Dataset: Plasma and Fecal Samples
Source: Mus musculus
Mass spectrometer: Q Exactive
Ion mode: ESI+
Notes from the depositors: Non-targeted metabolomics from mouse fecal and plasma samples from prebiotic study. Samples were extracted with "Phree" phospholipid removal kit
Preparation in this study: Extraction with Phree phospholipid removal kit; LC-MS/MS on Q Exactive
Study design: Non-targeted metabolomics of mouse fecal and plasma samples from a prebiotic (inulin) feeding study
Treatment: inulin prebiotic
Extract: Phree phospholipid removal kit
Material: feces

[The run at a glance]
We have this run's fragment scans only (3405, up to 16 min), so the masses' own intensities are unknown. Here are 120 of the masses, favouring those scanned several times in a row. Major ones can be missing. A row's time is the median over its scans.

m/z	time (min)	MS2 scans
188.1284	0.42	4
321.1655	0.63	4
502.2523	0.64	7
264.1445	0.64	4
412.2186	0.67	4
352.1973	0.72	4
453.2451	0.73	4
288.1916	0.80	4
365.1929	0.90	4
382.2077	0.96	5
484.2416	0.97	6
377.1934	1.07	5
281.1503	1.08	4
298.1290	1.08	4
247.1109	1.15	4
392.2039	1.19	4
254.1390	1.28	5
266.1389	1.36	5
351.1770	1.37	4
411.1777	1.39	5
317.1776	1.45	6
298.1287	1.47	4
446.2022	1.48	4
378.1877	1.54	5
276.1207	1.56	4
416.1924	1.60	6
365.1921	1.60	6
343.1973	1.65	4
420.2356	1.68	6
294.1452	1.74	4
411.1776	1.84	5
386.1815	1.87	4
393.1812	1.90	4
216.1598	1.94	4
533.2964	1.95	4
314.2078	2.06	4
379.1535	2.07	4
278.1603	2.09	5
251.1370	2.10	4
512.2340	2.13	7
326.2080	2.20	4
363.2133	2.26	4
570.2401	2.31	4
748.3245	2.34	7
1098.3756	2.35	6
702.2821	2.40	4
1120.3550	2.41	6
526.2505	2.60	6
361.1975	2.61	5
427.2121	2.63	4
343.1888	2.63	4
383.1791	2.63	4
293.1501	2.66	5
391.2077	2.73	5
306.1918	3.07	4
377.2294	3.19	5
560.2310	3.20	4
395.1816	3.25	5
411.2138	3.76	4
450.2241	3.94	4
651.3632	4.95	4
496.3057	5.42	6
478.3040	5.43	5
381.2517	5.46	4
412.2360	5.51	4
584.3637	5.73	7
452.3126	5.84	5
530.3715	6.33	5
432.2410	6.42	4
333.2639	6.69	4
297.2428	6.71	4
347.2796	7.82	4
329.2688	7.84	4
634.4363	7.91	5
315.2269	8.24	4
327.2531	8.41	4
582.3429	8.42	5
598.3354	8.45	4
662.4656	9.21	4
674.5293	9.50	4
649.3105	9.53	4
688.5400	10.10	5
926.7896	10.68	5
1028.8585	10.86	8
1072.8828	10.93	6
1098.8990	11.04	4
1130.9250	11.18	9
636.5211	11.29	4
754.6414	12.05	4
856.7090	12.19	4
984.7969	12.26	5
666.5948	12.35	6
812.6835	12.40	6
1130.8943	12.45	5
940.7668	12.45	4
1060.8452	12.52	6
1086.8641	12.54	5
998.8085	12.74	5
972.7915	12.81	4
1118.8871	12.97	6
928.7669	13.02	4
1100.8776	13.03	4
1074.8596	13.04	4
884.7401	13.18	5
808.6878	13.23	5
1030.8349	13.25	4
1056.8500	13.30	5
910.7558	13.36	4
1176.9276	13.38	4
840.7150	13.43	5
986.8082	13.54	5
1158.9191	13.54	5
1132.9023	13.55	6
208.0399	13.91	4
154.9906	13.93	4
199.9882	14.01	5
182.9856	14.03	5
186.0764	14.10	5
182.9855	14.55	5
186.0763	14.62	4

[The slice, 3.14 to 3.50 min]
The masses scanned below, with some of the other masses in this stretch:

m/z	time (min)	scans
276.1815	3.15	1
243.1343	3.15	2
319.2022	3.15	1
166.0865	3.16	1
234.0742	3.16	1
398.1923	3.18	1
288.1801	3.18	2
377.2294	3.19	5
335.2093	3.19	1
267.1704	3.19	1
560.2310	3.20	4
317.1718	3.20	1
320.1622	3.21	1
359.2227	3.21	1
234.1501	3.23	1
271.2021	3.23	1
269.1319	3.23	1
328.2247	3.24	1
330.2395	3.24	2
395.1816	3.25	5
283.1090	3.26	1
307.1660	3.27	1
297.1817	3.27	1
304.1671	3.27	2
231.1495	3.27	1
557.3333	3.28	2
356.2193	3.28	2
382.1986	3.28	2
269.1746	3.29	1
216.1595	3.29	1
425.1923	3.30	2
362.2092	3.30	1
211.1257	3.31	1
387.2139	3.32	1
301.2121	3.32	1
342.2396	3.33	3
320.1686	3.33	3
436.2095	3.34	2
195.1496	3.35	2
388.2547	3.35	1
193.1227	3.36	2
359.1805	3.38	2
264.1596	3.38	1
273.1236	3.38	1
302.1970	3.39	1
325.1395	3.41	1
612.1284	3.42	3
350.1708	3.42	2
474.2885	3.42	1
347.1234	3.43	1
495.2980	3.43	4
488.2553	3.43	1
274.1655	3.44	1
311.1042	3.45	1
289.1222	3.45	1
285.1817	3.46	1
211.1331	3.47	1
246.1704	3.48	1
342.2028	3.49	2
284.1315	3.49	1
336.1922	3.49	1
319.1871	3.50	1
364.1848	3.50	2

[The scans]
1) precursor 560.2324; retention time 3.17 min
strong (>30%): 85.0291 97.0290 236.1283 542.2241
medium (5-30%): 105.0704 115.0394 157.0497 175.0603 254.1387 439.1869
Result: Precursor ion composition C25H38NO13+; no structure assigned.
Assigned peaks:
- 542.2241 C25H36NO12+ (loss of H2O)
- 439.1869 C21H29NO9+•
- 254.1387 C13H20NO4+
- 236.1283 C13H18NO3+
- 175.0603 C7H11O5+
- 157.0497 C7H9O4+
- 115.0394 C5H7O3+
- 105.0704 C8H9+
- 97.0290 C5H5O2+
- 85.0291 C4H5O2+

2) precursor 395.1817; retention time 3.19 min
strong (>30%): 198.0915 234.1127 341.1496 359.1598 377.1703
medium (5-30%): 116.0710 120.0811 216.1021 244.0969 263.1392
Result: Likely formula C19H26N2O7 ([M+H]+, ion C19H27N2O7+). Class: Carboxylic acids and derivatives.
Assigned peaks:
- 377.1703 C19H25N2O6+ (loss of H2O)
- 359.1598 C19H23N2O5+ (loss of 2 H2O)
- 341.1496 C19H21N2O4+ (loss of 3 H2O)
- 263.1392 C14H19N2O3+ (loss of C5H8O4)
- 244.0969 C14H14NO3+ (loss of C5H13NO4)
- 234.1127 C13H16NO3+ (loss of C6H11NO4)
- 216.1021 C13H14NO2+ (loss of C6H13NO5)
- 198.0915 C13H12NO+ (loss of C6H15NO6)
- 120.0811 C8H10N+
- 116.0710 C5H10NO2+

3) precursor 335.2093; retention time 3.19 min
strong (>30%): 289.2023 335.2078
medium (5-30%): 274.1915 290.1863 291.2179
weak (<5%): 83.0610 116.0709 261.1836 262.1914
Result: Tentative formulas, best first: C17H27N4O3+, score 0.21.

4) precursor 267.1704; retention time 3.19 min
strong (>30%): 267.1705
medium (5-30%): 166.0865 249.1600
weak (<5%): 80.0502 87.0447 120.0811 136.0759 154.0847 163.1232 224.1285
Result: Ion formula probably C14H23N2O3+.
Assigned peaks:
- 267.1705 C14H23N2O3+ (precursor)
- 249.1600 C14H21N2O2+ (loss of H2O)
- 224.1285 C12H18NO3+ (loss of C2H5N)
- 166.0865 C9H12NO2+ (loss of C5H11NO)
- 163.1232 C10H15N2+ (loss of C4H8O3)
- 136.0759 C8H10NO+ (loss of C6H13NO2)
- 120.0811 C8H10N+ (loss of C6H13NO3)
- 87.0447 C4H7O2+ (loss of C10H16N2O)
- 80.0502 C5H6N+ (loss of C9H17NO3)

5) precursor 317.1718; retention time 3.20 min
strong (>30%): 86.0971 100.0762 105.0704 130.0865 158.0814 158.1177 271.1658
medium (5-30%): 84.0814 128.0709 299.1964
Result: Ion formula probably C14H25N2O6+. Class: Carboxylic acids and derivatives.
Assigned peaks:
- 271.1658 C13H23N2O4+ (loss of CH2O2)
- 158.1177 C8H16NO2+ (loss of C6H9NO4)
- 158.0814 C7H12NO3+ (loss of C7H13NO3)
- 130.0865 C6H12NO2+ (loss of C8H13NO4)
- 128.0709 C6H10NO2+ (loss of C8H15NO4)
- 105.0704 C8H9+
- 100.0762 C5H10NO+
- 86.0971 C5H12N+
- 84.0814 C5H10N+

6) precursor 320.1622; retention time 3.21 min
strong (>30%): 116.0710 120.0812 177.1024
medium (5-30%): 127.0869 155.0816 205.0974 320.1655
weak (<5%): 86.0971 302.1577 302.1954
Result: Likely formula C16H21N3O4 ([M+H]+, ion C16H22N3O4+). Class: Carboxylic acids and derivatives.
Structure candidates for C16H21N3O4 [M+H]+, most likely first:
- Gly-Phe-Pro, NCC(=O)NC(Cc1ccccc1)C(=O)N1CCCC1C(=O)O: 46%
- Phe-Gly-Pro, NC(Cc1ccccc1)C(=O)NCC(=O)N1CCCC1C(=O)O: 9%
- something else: 45%
Assigned peaks:
- 205.0974 C11H13N2O2+ (loss of C5H9NO2)
- 177.1024 C10H13N2O+ (loss of C6H9NO3)
- 155.0816 C7H11N2O2+ (loss of C9H11NO2)
- 127.0869 C6H11N2O+ (loss of C10H11NO3)
- 120.0812 C8H10N+
- 116.0710 C5H10NO2+
- 86.0971 C5H12N+

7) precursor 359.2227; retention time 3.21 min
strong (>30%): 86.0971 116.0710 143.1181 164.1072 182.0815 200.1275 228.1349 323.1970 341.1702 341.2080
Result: Fragments with one fitting formula: 143.1181 C7H15N2O+, 116.0710 C5H10NO2+, 86.0971 C5H12N+. Commonly read as 86.0971 (leucine or isoleucine immonium), though other structures fit.

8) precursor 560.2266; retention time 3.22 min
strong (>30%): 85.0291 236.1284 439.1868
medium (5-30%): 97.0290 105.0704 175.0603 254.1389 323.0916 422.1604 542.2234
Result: Tentative formulas, best first: C25H39NO11P+, score 0.20. Fragments with one fitting formula: 105.0704 C8H9+, 97.0290 C5H5O2+, 85.0291 C4H5O2+.

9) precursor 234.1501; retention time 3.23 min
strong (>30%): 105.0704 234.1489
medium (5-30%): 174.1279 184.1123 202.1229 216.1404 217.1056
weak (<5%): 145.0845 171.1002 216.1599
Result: The ion is C14H20NO2+.
Assigned peaks:
- 234.1489 C14H20NO2+ (precursor)
- 202.1229 C13H16NO+ (loss of CH4O)
- 184.1123 C13H14N+
- 174.1279 C12H16N+ (loss of C2H4O2)
- 105.0704 C8H9+ (loss of C6H11NO2)

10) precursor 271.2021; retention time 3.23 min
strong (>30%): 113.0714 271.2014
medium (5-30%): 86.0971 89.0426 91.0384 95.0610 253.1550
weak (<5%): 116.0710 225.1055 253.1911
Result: Ion formula probably C14H27N2O3+. Another ion of the same compound would help confirm this.
Assigned peaks:
- 271.2014 C14H27N2O3+ (precursor)
- 253.1911 C14H25N2O2+ (loss of H2O)
- 116.0710 C5H10NO2+ (loss of C9H17NO)
- 113.0714 C5H9N2O+ (loss of C9H18O2)
- 95.0610 C5H7N2+ (loss of C9H20O3)
- 91.0384 C3H7O3+ (loss of C11H20N2)
- 86.0971 C5H12N+ (loss of C9H15NO3)

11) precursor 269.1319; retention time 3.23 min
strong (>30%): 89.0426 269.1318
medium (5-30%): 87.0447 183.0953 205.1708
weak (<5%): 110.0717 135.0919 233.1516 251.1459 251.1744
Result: Tentative formulas, best first: C13H21N2O2S+, score 0.52. Top candidate: [M+H]+ of C13H20N2O2S. Under C13H21N2O2S+: assigned ions: 205.1708 C13H21N2+, 183.0953 C9H15N2S+, 89.0426 C4H9S+, 87.0447 C4H7O2+.

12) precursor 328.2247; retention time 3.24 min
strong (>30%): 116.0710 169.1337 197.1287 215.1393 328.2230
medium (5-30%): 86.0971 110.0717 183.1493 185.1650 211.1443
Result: Likely formula C16H29N3O4 ([M+H]+, ion C16H30N3O4+).
Assigned peaks:
- 328.2230 C16H30N3O4+ (precursor)
- 215.1393 C10H19N2O3+ (loss of C6H11NO)
- 211.1443 C11H19N2O2+ (loss of C5H11NO2)
- 197.1287 C10H17N2O2+ (loss of C6H13NO2)
- 185.1650 C10H21N2O+ (loss of C6H9NO3)
- 183.1493 C10H19N2O+ (loss of C6H11NO3)
- 169.1337 C9H17N2O+ (loss of C7H13NO3)
- 116.0710 C5H10NO2+
- 110.0717 C5H8N3+
- 86.0971 C5H12N+

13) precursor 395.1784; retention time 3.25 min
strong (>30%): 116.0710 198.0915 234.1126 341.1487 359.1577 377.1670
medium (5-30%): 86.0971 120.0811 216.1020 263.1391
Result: Tentative formulas, best first: C17H28N2NaO7+, score 0.48. Mass differences fit 2 H2O to 359.1577. Fragments with one fitting formula: 120.0811 C8H10N+, 116.0710 C5H10NO2+, 86.0971 C5H12N+. Commonly read as 120.0811 (phenylalanine immonium), 86.0971 (leucine or isoleucine immonium), though other structures fit.

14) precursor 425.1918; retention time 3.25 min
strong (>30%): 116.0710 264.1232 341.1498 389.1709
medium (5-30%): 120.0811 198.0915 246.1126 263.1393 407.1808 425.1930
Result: Likely formula C20H28N2O8 ([M+H]+, ion C20H29N2O8+). Class: Carboxylic acids and derivatives.
Structure candidates for C20H28N2O8 [M+H]+, most likely first:
- O=C(CNC(Cc1ccccc1)C(=O)N1CCCC1C(=O)O)C(O)C(O)C(O)CO (in silico): 13%
- O=C(O)C1CCCN1C(=O)C(Cc1ccccc1)NCC1(O)OC(CO)C(O)C1O (in silico): 4%
- something else: 83%
Assigned peaks:
- 425.1930 C20H29N2O8+ (precursor)
- 407.1808 C20H27N2O7+ (loss of H2O)
- 389.1709 C20H25N2O6+ (loss of 2 H2O)
- 341.1498 C19H21N2O4+
- 264.1232 C14H18NO4+ (loss of C6H11NO4)
- 263.1393 C14H19N2O3+ (loss of C6H10O5)
- 246.1126 C14H16NO3+ (loss of C6H13NO5)
- 198.0915 C13H12NO+
- 120.0811 C8H10N+
- 116.0710 C5H10NO2+

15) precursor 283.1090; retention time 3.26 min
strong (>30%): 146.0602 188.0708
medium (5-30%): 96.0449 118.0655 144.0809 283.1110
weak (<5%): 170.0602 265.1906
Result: The ion is C16H15N2O3+.
Structure candidates for C16H15N2O3 [M]+, most likely first:
- O=C(O)C(Cc1c[nH]c2ccccc12)[n+]1cccc(O)c1 (in silico): 23%
- something else: 77%
Assigned peaks:
- 283.1110 C16H15N2O3+ (precursor)
- 188.0708 C11H10NO2+ (loss of C5H5NO)
- 146.0602 C9H8NO+ (loss of C7H7NO2)
- 144.0809 C10H10N+ (loss of C6H5NO3)
- 118.0655 C8H8N+ (loss of C8H7NO3)
- 96.0449 C5H6NO+ (loss of C11H9NO2)

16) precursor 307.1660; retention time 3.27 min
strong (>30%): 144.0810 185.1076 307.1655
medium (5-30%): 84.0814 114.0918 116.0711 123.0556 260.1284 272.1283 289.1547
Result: Ion formula probably C16H23N2O4+. This scan alone may not settle the call.
Assigned peaks:
- 307.1655 C16H23N2O4+ (precursor)
- 289.1547 C16H21N2O3+ (loss of H2O)
- 272.1283 C16H18NO3+ (loss of H2O + NH3)
- 260.1284 C15H18NO3+ (loss of CH5NO)
- 185.1076 C12H13N2+ (loss of C4H10O4)
- 144.0810 C10H10N+ (loss of C6H13NO4)
- 123.0556 C6H7N2O+ (loss of C10H16O3)
- 116.0711 C5H10NO2+ (loss of C11H13NO2)
- 114.0918 C6H12NO+ (loss of C10H11NO3)
- 84.0814 C5H10N+

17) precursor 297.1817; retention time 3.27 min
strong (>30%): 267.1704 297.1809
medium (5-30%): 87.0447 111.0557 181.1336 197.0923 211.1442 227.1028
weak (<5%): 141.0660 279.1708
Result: Ion formula probably C15H25N2O4+. Another ion of the same compound would help confirm this.
Assigned peaks:
- 297.1809 C15H25N2O4+ (precursor)
- 279.1708 C15H23N2O3+ (loss of H2O)
- 267.1704 C14H23N2O3+ (loss of CH2O)
- 227.1028 C10H15N2O4+ (loss of C5H10)
- 211.1442 C11H19N2O2+ (loss of C4H6O2)
- 197.0923 C9H13N2O3+ (loss of C6H12O)
- 181.1336 C10H17N2O+ (loss of C5H8O3)
- 141.0660 C6H9N2O2+ (loss of C9H16O2)
- 111.0557 C5H7N2O+ (loss of C10H18O3)
- 87.0447 C4H7O2+

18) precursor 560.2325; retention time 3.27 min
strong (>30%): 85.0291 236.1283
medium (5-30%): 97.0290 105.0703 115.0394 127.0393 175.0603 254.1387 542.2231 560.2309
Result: Precursor ion composition C25H38NO13+; no structure assigned.
Assigned peaks:
- 560.2309 C25H38NO13+ (precursor)
- 542.2231 C25H36NO12+ (loss of H2O)
- 254.1387 C13H20NO4+
- 236.1283 C13H18NO3+
- 175.0603 C7H11O5+
- 127.0393 C6H7O3+
- 115.0394 C5H7O3+
- 105.0703 C8H9+
- 97.0290 C5H5O2+
- 85.0291 C4H5O2+

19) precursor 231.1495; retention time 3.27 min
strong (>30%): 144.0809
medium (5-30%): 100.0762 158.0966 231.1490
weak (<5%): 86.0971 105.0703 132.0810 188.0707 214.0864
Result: Likely formula C14H18N2O ([M+H]+, ion C14H19N2O+). Class: Indoles and derivatives.
Assigned peaks:
- 231.1490 C14H19N2O+ (precursor)
- 158.0966 C11H12N+ (loss of C3H7NO)
- 144.0809 C10H10N+ (loss of C4H9NO)
- 132.0810 C9H10N+ (loss of C5H9NO)
- 105.0703 C8H9+ (loss of C6H10N2O)
- 100.0762 C5H10NO+ (loss of C9H9N)

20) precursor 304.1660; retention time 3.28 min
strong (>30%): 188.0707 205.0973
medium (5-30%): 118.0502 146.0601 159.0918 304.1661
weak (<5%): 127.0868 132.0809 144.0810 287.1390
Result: [M+H]+ of C16H21N3O3; probably Val-trp, CC(C)C(N)C(=O)NC(Cc1c[nH]c2ccccc12)C(=O)O or a near isomer. Class: Carboxylic acids and derivatives.
Structure candidates for C16H21N3O3 [M+H]+, most likely first:
- Val-trp, CC(C)C(N)C(=O)NC(Cc1c[nH]c2ccccc12)C(=O)O: 24%
- tryptophylvaline, CC(C)C(NC(=O)C(N)Cc1c[nH]c2ccccc12)C(=O)O: 9%
- something else: 67%
Assigned peaks:
- 304.1661 C16H22N3O3+ (precursor)
- 205.0973 C11H13N2O2+ (loss of C5H9NO)
- 188.0707 C11H10NO2+ (loss of C5H12N2O)
- 159.0918 C10H11N2+ (loss of C6H11NO3)
- 146.0601 C9H8NO+ (loss of C7H14N2O2)
- 127.0868 C6H11N2O+ (loss of C10H11NO2)
- 118.0502 C4H8NO3+ (loss of C12H14N2)

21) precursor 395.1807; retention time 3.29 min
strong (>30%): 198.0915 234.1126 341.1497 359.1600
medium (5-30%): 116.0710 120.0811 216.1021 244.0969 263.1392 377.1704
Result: Likely formula C19H26N2O7 ([M+H]+, ion C19H27N2O7+). Class: Carboxylic acids and derivatives.
Assigned peaks:
- 377.1704 C19H25N2O6+ (loss of H2O)
- 359.1600 C19H23N2O5+ (loss of 2 H2O)
- 341.1497 C19H21N2O4+ (loss of 3 H2O)
- 263.1392 C14H19N2O3+ (loss of C5H8O4)
- 244.0969 C14H14NO3+ (loss of C5H13NO4)
- 234.1126 C13H16NO3+ (loss of C6H11NO4)
- 216.1021 C13H14NO2+ (loss of C6H13NO5)
- 198.0915 C13H12NO+ (loss of C6H15NO6)
- 120.0811 C8H10N+
- 116.0710 C5H10NO2+

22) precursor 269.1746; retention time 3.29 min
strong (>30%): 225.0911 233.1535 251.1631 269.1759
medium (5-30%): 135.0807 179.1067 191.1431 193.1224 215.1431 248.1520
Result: Mass differences fit 2 H2O to 233.1535, 3 H2O to 215.1431. Fragments with one fitting formula: 135.0807 C9H11O+.

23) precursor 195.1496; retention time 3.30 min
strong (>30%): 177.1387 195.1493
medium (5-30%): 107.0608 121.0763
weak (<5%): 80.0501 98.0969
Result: The ion is C11H19N2O+. Class: Pyridines and derivatives.
Assigned peaks:
- 195.1493 C11H19N2O+ (precursor)
- 177.1387 C11H17N2+ (loss of H2O)
- 121.0763 C7H9N2+ (loss of C4H10O)
- 107.0608 C6H7N2+ (loss of C5H12O)

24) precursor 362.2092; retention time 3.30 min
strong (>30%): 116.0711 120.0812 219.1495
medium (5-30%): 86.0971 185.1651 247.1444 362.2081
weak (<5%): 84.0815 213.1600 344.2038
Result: Tentatively Phe-Val-Pro, CC(C)C(NC(=O)C(N)Cc1ccccc1)C(=O)N1CCCC1C(=O)O or a related isomer (C19H27N3O4, [M+H]+). Class: Carboxylic acids and derivatives.
Structure candidates for C19H27N3O4 [M+H]+, most likely first:
- Phe-Val-Pro, CC(C)C(NC(=O)C(N)Cc1ccccc1)C(=O)N1CCCC1C(=O)O: 9%
- Val-Phe-Pro, CC(C)C(N)C(=O)NC(Cc1ccccc1)C(=O)N1CCCC1C(=O)O: 7%
- something else: 84%
Assigned peaks:
- 362.2081 C19H28N3O4+ (precursor)
- 247.1444 C14H19N2O2+ (loss of C5H9NO2)
- 219.1495 C13H19N2O+ (loss of C6H9NO3)
- 185.1651 C10H21N2O+ (loss of C9H7NO3)
- 120.0812 C8H10N+
- 116.0711 C5H10NO2+
- 86.0971 C5H12N+

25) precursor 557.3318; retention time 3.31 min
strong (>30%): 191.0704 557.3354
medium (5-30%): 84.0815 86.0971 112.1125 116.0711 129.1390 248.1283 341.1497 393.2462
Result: Ion formula probably C30H45N4O6+.
Assigned peaks:
- 557.3354 C30H45N4O6+ (precursor)
- 393.2462 C29H31N+•
- 341.1497 C19H21N2O4+
- 248.1283 C14H18NO3+
- 191.0704 C11H11O3+
- 129.1390 C7H17N2+
- 116.0711 C5H10NO2+
- 112.1125 C7H14N+
- 86.0971 C5H12N+
- 84.0815 C5H10N+

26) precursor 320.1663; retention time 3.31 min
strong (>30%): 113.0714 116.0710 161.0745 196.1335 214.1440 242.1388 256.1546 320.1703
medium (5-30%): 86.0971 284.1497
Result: Fragments with one fitting formula: 116.0710 C5H10NO2+, 113.0714 C5H9N2O+, 86.0971 C5H12N+. Commonly read as 86.0971 (leucine or isoleucine immonium), though other structures fit.

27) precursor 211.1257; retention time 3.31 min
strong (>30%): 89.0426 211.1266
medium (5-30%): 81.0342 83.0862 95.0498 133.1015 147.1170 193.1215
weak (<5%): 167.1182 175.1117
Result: Tentative formulas, best first: C11H19N2S+, score 0.09. Fragments with one fitting formula: 147.1170 C11H15+, 133.1015 C10H13+, 83.0862 C6H11+.

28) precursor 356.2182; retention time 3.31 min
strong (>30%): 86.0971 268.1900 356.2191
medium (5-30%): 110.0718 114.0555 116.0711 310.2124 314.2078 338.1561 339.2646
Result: The ion is C17H30N3O5+. This scan alone may not settle the call.
Assigned peaks:
- 356.2191 C17H30N3O5+ (precursor)
- 314.2078 C15H28N3O4+ (loss of C2H2O)
- 310.2124 C16H28N3O3+ (loss of CH2O2)
- 116.0711 C5H10NO2+
- 114.0555 C5H8NO2+
- 110.0718 C5H8N3+
- 86.0971 C5H12N+

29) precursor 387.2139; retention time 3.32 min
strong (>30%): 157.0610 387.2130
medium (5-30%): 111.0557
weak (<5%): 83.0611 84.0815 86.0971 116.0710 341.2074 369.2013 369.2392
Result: Ion formula probably C18H31N2O7+.
Assigned peaks:
- 387.2130 C18H31N2O7+ (precursor)
- 341.2074 C17H29N2O5+ (loss of CH2O2)
- 157.0610 C6H9N2O3+
- 116.0710 C5H10NO2+
- 111.0557 C5H7N2O+
- 86.0971 C5H12N+
- 84.0815 C5H10N+
- 83.0611 C4H7N2+

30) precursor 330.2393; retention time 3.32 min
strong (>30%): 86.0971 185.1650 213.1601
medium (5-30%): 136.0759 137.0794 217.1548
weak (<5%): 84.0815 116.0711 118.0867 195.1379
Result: Tentatively Ile-Val-Val, CCC(C)C(N)C(=O)NC(C(=O)NC(C(=O)O)C(C)C)C(C)C or a related isomer (C16H31N3O4, [M+H]+). Class: Polypeptides.
Structure candidates for C16H31N3O4 [M+H]+, most likely first:
- Ile-Val-Val, CCC(C)C(N)C(=O)NC(C(=O)NC(C(=O)O)C(C)C)C(C)C: 22%
- Leu-Val-Val, CC(C)CC(N)C(=O)NC(C(=O)NC(C(=O)O)C(C)C)C(C)C: 19%
- Val-Leu-Val, CC(C)CC(NC(=O)C(N)C(C)C)C(=O)NC(C(=O)O)C(C)C: 3%
- something else: 56%
Assigned peaks:
- 217.1548 C10H21N2O3+ (loss of C6H11NO)
- 213.1601 C11H21N2O2+ (loss of C5H11NO2)
- 185.1650 C10H21N2O+ (loss of C6H11NO3)
- 136.0759 C8H10NO+
- 86.0971 C5H12N+

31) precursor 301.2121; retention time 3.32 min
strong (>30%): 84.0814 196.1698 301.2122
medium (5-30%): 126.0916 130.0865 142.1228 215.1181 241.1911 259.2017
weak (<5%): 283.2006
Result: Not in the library, but it fragments like a known compound (CCCNCCCCC(NC(C)=O)C(=O)O) offset by +70.0419 = +C4H6O. So [M+H]+ of C15H28N2O4. Treat the relationship as a lead only.
Assigned peaks:
- 301.2122 C15H29N2O4+ (precursor)
- 259.2017 C13H27N2O3+ (loss of C2H2O)
- 241.1911 C13H25N2O2+ (loss of C2H4O2)
- 196.1698 C12H22NO+ (loss of C3H7NO3)
- 130.0865 C6H12NO2+ (loss of C9H17NO2)
- 126.0916 C7H12NO+ (loss of C8H17NO3)
- 84.0814 C5H10N+

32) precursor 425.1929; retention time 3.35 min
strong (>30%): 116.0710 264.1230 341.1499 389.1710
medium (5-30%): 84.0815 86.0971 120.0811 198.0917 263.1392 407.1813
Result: Likely formula C20H28N2O8 ([M+H]+, ion C20H29N2O8+). Class: Carboxylic acids and derivatives.
Structure candidates for C20H28N2O8 [M+H]+, most likely first:
- O=C(CNC(Cc1ccccc1)C(=O)N1CCCC1C(=O)O)C(O)C(O)C(O)CO (in silico): 13%
- O=C(O)C1CCCN1C(=O)C(Cc1ccccc1)NCC1(O)OC(CO)C(O)C1O (in silico): 4%
- something else: 83%
Assigned peaks:
- 407.1813 C20H27N2O7+ (loss of H2O)
- 389.1710 C20H25N2O6+ (loss of 2 H2O)
- 341.1499 C19H21N2O4+
- 264.1230 C14H18NO4+ (loss of C6H11NO4)
- 263.1392 C14H19N2O3+ (loss of C6H10O5)
- 198.0917 C13H12NO+
- 120.0811 C8H10N+
- 116.0710 C5H10NO2+
- 86.0971 C5H12N+
- 84.0815 C5H10N+

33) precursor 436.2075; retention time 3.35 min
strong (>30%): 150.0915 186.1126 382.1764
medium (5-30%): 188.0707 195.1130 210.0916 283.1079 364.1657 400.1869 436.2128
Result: Ion formula probably C21H30N3O7+. Another ion of the same compound would help confirm this.
Assigned peaks:
- 436.2128 C21H30N3O7+ (precursor)
- 400.1869 C21H26N3O5+ (loss of 2 H2O)
- 382.1764 C21H24N3O4+ (loss of 3 H2O)
- 364.1657 C21H22N3O3+
- 210.0916 C14H12NO+
- 195.1130 C10H15N2O2+
- 188.0707 C11H10NO2+
- 186.1126 C9H16NO3+
- 150.0915 C9H12NO+

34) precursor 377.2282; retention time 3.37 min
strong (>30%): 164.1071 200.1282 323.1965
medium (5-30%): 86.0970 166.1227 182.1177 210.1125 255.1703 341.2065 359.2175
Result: Likely formula C17H32N2O7 ([M+H]+, ion C17H33N2O7+).
Assigned peaks:
- 359.2175 C17H31N2O6+ (loss of H2O)
- 341.2065 C17H29N2O5+ (loss of 2 H2O)
- 323.1965 C17H27N2O4+ (loss of 3 H2O)
- 255.1703 C13H23N2O3+ (loss of C4H10O4)
- 200.1282 C10H18NO3+ (loss of C7H15NO4)
- 182.1177 C10H16NO2+ (loss of C7H17NO5)
- 166.1227 C10H16NO+
- 164.1071 C10H14NO+
- 86.0970 C5H12N+

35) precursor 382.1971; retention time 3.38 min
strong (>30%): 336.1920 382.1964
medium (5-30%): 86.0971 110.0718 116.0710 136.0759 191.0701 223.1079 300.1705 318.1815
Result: Best formula C18H27N3O6 as [M+H]+; not identified further.
Assigned peaks:
- 382.1964 C18H28N3O6+ (precursor)
- 336.1920 C17H26N3O4+ (loss of CH2O2)
- 318.1815 C17H24N3O3+ (loss of CH2O2 + H2O)
- 300.1705 C17H22N3O2+
- 223.1079 C11H15N2O3+ (loss of C7H13NO3)
- 191.0701 C11H11O3+ (loss of C7H17N3O3)
- 136.0759 C8H10NO+
- 116.0710 C5H10NO2+
- 110.0718 C5H8N3+
- 86.0971 C5H12N+

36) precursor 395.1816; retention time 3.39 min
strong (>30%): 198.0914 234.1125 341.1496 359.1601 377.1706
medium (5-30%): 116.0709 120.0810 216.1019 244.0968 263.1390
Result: Likely formula C19H26N2O7 ([M+H]+, ion C19H27N2O7+). Class: Carboxylic acids and derivatives.
Assigned peaks:
- 377.1706 C19H25N2O6+ (loss of H2O)
- 359.1601 C19H23N2O5+ (loss of 2 H2O)
- 341.1496 C19H21N2O4+ (loss of 3 H2O)
- 263.1390 C14H19N2O3+ (loss of C5H8O4)
- 244.0968 C14H14NO3+ (loss of C5H13NO4)
- 234.1125 C13H16NO3+ (loss of C6H11NO4)
- 216.1019 C13H14NO2+ (loss of C6H13NO5)
- 198.0914 C13H12NO+ (loss of C6H15NO6)
- 120.0810 C8H10N+
- 116.0709 C5H10NO2+

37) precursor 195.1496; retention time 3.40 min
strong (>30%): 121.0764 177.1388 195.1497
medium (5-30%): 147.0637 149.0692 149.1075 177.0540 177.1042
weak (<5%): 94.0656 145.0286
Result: The ion is C11H19N2O+. Class: Pyridines and derivatives.
Assigned peaks:
- 195.1497 C11H19N2O+ (precursor)
- 177.1388 C11H17N2+ (loss of H2O)
- 149.1075 C9H13N2+ (loss of C2H6O)
- 121.0764 C7H9N2+ (loss of C4H10O)
- 94.0656 C6H8N+ (loss of C5H11NO)

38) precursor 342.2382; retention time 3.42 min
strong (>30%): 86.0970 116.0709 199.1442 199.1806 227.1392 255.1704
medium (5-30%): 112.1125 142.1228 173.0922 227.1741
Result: Likely formula C17H31N3O4 ([M+H]+, ion C17H32N3O4+).
Structure candidates for C17H31N3O4 [M+H]+, most likely first:
- Ile-Ile-Pro, CCC(C)C(N)C(=O)NC(C(=O)N1CCCC1C(=O)O)C(C)CC: 6%
- Ile-Leu-Pro, CCC(C)C(N)C(=O)NC(CC(C)C)C(=O)N1CCCC1C(=O)O: 5%
- Leu-Ile-Pro, CCC(C)C(NC(=O)C(N)CC(C)C)C(=O)N1CCCC1C(=O)O: 3%
- something else: 86%
Assigned peaks:
- 255.1704 C13H23N2O3+ (loss of C4H9NO)
- 227.1392 C11H19N2O3+ (loss of C6H13NO)
- 199.1806 C11H23N2O+ (loss of C6H9NO3)
- 199.1442 C10H19N2O2+ (loss of C7H13NO2)
- 173.0922 C7H13N2O3+ (loss of C10H19NO)
- 142.1228 C8H16NO+
- 116.0709 C5H10NO2+
- 112.1125 C7H14N+
- 86.0970 C5H12N+

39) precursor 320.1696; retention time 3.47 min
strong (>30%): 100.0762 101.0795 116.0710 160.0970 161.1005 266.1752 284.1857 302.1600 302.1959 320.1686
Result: Mass differences fit H2O to 302.1600. Fragments with one fitting formula: 116.0710 C5H10NO2+, 100.0762 C5H10NO+.

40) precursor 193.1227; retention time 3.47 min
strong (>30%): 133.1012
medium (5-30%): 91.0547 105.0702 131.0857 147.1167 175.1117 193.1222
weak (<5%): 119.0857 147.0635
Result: The ion is C12H17O2+.
Assigned peaks:
- 193.1222 C12H17O2+ (precursor)
- 175.1117 C12H15O+ (loss of H2O)
- 147.1167 C11H15+ (loss of CH2O2)
- 133.1012 C10H13+ (loss of C2H4O2)
- 131.0857 C10H11+ (loss of C2H6O2)
- 105.0702 C8H9+ (loss of C4H8O2)
- 91.0547 C7H7+ (loss of C5H10O2)

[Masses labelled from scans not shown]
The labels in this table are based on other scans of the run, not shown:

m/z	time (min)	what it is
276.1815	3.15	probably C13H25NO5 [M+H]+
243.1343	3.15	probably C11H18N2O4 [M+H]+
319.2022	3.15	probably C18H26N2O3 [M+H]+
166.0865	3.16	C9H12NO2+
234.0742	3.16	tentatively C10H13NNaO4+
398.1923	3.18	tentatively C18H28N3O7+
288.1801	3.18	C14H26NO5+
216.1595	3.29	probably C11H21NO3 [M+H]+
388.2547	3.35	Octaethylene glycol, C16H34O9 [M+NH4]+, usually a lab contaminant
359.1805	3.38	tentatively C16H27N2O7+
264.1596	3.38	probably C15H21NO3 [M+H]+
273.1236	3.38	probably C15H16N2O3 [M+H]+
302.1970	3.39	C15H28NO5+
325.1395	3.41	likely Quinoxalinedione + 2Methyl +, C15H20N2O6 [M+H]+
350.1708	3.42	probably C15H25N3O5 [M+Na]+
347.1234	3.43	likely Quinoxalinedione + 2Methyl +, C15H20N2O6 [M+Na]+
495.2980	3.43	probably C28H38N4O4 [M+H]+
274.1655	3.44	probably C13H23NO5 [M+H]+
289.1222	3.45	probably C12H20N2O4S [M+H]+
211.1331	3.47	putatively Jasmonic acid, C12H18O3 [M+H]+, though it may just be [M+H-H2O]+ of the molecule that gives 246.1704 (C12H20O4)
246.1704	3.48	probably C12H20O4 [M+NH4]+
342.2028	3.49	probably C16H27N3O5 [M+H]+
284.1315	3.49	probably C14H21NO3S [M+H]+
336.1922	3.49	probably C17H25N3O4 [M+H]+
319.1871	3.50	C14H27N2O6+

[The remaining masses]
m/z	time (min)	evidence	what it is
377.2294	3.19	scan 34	probably C17H32N2O7 [M+H]+
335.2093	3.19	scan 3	no label
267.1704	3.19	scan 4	tentatively C14H23N2O3+
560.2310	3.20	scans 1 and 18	C25H38NO13+
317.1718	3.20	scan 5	tentatively C14H25N2O6+
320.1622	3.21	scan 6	probably C16H21N3O4 [M+H]+
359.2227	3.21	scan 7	no label
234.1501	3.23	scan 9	C14H20NO2+
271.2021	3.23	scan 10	tentatively C14H27N2O3+
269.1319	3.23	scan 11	no label
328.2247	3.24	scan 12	probably C16H29N3O4 [M+H]+
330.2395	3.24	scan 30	tentatively Ile-Val-Val or an isomer, C16H31N3O4 [M+H]+
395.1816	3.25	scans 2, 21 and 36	probably C19H26N2O7 [M+H]+
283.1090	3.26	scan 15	C16H15N2O3+
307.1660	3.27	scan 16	tentatively C16H23N2O4+
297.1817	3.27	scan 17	tentatively C15H25N2O4+
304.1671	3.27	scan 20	likely Val-trp or an isomer, C16H21N3O3 [M+H]+
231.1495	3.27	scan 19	probably C14H18N2O [M+H]+
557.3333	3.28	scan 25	tentatively C30H45N4O6+
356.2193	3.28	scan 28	probably C17H30N3O5+
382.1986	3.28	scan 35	probably C18H27N3O6 [M+H]+
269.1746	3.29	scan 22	no label
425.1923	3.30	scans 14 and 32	probably C20H28N2O8 [M+H]+
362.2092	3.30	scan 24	tentatively Phe-Val-Pro or an isomer, C19H27N3O4 [M+H]+
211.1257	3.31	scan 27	no label
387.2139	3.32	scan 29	tentatively C18H31N2O7+
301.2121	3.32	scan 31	probably C15H28N2O4 [M+H]+
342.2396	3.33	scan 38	probably C17H31N3O4 [M+H]+
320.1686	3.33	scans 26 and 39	no label
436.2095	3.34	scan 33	tentatively C21H30N3O7+
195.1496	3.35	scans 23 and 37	C11H19N2O+
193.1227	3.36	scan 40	C12H17O2+
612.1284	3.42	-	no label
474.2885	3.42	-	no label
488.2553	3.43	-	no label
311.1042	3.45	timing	probably [M+Na]+ of the molecule that gives 289.1222 (C12H20N2O4S)
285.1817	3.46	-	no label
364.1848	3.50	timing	probably [M+Na]+ of the molecule that gives 342.2028 (C16H27N3O5)

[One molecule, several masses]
- At 3.45 min, 2 masses probably come from one molecule, C12H20N2O4S: 289.1222 [M+H]+ and 311.1042 [M+Na]+.
- At 3.49 min, 2 masses probably come from one molecule, C16H27N3O5: 342.2028 [M+H]+ and 364.1848 [M+Na]+.